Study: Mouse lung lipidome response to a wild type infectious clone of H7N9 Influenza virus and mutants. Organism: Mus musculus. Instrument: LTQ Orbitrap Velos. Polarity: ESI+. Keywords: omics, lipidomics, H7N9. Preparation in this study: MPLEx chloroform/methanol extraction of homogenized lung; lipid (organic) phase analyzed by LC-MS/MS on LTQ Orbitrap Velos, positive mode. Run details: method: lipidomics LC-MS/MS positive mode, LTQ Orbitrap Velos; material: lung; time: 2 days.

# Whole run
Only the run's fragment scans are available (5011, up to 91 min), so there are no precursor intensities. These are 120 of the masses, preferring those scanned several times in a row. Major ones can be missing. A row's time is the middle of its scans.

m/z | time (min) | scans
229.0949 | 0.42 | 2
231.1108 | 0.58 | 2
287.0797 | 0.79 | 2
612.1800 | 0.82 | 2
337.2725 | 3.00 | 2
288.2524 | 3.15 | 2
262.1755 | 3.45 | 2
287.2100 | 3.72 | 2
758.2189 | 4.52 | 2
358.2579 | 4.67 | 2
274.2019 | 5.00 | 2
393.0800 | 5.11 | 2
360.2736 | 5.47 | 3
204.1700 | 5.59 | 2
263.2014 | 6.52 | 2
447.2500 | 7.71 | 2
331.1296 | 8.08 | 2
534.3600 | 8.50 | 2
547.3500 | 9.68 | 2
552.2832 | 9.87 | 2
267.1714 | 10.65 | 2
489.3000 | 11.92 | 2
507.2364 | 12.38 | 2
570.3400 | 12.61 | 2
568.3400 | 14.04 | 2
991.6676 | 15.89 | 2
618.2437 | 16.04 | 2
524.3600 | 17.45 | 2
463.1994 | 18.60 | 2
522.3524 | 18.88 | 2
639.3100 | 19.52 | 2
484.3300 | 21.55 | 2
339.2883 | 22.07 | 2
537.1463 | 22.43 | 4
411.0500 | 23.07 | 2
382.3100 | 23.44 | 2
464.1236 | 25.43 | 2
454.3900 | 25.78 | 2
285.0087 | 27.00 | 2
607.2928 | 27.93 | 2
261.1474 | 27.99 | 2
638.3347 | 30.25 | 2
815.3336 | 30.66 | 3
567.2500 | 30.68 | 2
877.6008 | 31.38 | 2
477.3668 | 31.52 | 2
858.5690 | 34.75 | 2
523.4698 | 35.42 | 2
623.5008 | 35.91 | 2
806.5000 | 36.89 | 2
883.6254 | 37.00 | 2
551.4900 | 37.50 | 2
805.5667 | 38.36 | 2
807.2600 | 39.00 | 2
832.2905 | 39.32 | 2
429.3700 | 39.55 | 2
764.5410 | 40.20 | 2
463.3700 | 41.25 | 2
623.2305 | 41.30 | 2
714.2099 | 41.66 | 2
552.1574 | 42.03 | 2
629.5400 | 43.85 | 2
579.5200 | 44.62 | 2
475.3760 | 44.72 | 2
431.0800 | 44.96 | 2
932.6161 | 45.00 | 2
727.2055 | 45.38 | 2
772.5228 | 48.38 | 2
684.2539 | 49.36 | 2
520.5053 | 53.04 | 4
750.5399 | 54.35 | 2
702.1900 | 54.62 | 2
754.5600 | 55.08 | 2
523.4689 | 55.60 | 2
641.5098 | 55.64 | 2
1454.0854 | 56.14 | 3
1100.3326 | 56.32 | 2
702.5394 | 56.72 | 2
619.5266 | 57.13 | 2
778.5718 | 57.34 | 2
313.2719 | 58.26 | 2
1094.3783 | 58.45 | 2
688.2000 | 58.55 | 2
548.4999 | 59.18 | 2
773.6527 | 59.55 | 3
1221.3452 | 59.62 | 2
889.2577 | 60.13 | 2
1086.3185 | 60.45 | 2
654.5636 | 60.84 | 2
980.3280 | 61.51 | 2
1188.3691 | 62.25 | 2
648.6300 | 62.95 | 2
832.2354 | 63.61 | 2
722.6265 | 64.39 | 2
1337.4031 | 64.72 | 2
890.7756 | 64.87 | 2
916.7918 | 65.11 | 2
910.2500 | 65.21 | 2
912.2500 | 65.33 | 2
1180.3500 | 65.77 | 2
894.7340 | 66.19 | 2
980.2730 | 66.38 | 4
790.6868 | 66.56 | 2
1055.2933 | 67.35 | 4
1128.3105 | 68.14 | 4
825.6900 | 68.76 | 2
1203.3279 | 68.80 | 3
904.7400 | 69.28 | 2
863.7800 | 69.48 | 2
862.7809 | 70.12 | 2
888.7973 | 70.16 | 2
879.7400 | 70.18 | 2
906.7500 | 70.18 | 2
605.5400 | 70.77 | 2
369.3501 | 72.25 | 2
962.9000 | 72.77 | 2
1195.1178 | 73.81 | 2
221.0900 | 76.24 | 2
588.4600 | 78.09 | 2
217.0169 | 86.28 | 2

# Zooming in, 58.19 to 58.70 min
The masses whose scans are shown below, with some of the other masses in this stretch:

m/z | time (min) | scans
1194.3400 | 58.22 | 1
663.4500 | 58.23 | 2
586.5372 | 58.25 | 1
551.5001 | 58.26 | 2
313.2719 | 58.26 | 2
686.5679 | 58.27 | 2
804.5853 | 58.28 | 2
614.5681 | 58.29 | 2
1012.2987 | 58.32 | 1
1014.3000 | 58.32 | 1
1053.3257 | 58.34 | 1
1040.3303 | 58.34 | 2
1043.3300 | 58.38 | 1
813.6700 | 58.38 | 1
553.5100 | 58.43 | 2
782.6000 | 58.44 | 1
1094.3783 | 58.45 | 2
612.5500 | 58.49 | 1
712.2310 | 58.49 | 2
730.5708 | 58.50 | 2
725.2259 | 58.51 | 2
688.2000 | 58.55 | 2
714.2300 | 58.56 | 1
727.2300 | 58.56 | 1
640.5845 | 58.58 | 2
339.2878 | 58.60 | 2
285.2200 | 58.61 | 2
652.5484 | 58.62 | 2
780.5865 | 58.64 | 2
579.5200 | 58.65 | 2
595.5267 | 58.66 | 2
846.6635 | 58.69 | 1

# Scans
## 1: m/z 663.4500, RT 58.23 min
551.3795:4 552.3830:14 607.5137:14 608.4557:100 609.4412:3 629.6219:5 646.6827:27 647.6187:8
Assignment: The ion is C42H64O4P+. A better scan would help confirm this. Some main peaks are unassigned, so the spectrum may be mixed.

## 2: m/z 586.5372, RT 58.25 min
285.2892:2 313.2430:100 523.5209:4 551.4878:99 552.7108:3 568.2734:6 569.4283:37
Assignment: Ion formula probably C35H72NO5+. A better scan would help confirm this.

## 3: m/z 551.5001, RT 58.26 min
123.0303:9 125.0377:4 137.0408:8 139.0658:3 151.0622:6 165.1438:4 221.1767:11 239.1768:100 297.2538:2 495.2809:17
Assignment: The ion is C35H67O4+. A better scan would help confirm this.

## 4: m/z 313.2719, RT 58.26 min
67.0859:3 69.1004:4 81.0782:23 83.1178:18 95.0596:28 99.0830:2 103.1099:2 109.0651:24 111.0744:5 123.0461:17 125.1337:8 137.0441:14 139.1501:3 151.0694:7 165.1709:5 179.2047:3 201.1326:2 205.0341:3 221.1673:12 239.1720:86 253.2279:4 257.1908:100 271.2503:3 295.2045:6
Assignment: Ion formula probably C19H37O3+. A better scan would help confirm this. Some main peaks are unassigned, so the spectrum may be mixed.

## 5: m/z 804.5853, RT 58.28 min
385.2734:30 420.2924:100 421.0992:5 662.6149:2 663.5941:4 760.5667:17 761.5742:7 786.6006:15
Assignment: Ion formula probably C47H83NO7P+. Class: Glycerophospholipids.
Fragment ions:
385.2734 = C25H37O3+

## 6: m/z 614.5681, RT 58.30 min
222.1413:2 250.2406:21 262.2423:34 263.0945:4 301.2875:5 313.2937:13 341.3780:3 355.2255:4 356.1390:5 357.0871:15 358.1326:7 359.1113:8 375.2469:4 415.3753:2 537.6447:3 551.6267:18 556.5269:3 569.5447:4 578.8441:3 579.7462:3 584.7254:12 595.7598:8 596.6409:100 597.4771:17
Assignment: Ion formula probably C37H76NO5+. A better scan would help confirm this. Some main peaks are unassigned, so the spectrum may be mixed.

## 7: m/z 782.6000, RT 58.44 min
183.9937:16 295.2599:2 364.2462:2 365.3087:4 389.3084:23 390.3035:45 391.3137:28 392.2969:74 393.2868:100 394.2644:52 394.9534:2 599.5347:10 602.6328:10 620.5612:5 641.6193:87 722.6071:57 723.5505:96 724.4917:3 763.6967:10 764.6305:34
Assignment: Ion formula probably C45H85NO7P+.
Fragment ions:
389.3084 = C28H39N+•
393.2868 = C23H39NO4+•
620.5612 = C39H74NO4+ loss of C6H11O3P
641.6193 = C44H81O2+ loss of CH4NO5P
723.5505 = C42H78NO6P+•

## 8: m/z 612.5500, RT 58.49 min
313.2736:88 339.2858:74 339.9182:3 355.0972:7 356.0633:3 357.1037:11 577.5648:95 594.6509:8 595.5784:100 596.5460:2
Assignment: Ion formula probably C37H74NO5+. A better scan would help confirm this. Some main peaks are unassigned, so the spectrum may be mixed.

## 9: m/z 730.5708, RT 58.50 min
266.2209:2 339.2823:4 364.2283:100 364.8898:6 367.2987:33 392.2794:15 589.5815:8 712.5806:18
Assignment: Ion formula probably C41H81NO7P+. A better scan would help confirm this.

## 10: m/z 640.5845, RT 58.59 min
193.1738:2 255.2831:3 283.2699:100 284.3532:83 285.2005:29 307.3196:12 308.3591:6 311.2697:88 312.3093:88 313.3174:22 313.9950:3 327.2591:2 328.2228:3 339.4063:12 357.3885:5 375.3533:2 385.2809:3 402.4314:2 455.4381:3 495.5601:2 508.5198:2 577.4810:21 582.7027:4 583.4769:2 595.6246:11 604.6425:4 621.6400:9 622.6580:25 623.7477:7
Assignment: Ion formula probably C39H78NO5+. Some main peaks are unassigned, so the spectrum may be mixed.

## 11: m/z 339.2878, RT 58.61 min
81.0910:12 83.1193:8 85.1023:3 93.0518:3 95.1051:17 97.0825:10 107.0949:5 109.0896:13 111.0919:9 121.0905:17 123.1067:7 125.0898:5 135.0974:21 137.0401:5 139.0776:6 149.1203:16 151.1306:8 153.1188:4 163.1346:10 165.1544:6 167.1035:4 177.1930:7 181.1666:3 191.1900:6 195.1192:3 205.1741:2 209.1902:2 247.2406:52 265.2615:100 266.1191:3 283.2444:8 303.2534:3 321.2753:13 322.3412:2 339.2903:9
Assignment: Ion formula probably C21H39O3+. Some main peaks are unassigned, so the spectrum may be mixed.

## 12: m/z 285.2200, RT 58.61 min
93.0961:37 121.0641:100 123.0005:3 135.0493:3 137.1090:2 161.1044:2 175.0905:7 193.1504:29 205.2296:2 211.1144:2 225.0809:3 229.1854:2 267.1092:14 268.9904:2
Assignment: Ion formula probably C20H29O+.
Fragment ions:
121.0641 = C8H9O+ loss of C12H20

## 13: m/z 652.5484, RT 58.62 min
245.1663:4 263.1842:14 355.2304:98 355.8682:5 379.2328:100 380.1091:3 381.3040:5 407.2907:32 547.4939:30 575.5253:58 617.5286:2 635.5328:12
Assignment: Ion formula probably C39H74NO6+. A better scan would help confirm this.

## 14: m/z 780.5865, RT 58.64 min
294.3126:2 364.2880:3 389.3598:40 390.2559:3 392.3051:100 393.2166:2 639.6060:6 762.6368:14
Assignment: The ion is C45H83NO7P+. Class: Glycerophospholipids. A better scan would help confirm this.
Fragment ions:
389.3598 = C23H49O4+
639.6060 = C44H79O2+ loss of CH4NO5P

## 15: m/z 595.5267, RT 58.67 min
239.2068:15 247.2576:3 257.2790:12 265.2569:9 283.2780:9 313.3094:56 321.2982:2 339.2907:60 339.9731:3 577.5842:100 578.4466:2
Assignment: Ion formula probably C37H71O5+. Some main peaks are unassigned, so the spectrum may be mixed.

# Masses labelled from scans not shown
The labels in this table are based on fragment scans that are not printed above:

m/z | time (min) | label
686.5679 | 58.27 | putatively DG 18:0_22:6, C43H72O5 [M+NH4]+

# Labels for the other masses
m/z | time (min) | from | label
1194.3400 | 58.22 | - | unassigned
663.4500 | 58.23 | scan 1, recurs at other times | probably C42H64O4P+ (the spectrum may be mixed) (perhaps background, or a peak's tail)
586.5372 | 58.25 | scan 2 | tentatively C35H72NO5+
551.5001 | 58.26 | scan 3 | probably C35H67O4+
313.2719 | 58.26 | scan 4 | tentatively C19H37O3+ (the spectrum may be mixed)
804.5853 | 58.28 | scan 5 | tentatively C47H83NO7P+
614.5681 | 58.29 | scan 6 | tentatively C37H76NO5+ (the spectrum may be mixed)
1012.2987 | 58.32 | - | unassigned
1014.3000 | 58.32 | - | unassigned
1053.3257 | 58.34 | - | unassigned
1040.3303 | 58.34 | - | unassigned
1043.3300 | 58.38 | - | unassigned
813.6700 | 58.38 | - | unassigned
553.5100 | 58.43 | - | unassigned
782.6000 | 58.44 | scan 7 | tentatively C45H85NO7P+
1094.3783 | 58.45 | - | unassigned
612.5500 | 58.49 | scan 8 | tentatively C37H74NO5+ (the spectrum may be mixed)
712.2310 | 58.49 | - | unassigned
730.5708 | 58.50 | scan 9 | tentatively C41H81NO7P+
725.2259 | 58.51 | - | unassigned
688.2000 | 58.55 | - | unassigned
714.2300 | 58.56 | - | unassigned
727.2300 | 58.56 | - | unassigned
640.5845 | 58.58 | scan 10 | tentatively C39H78NO5+ (the spectrum may be mixed)
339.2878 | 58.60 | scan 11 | tentatively C21H39O3+ (the spectrum may be mixed)
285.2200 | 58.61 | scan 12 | tentatively C20H29O+
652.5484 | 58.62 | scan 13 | tentatively C39H74NO6+
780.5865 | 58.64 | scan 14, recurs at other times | probably C45H83NO7P+ (perhaps background, or a peak's tail)
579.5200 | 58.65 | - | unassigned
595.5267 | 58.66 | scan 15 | tentatively C37H71O5+ (the spectrum may be mixed)
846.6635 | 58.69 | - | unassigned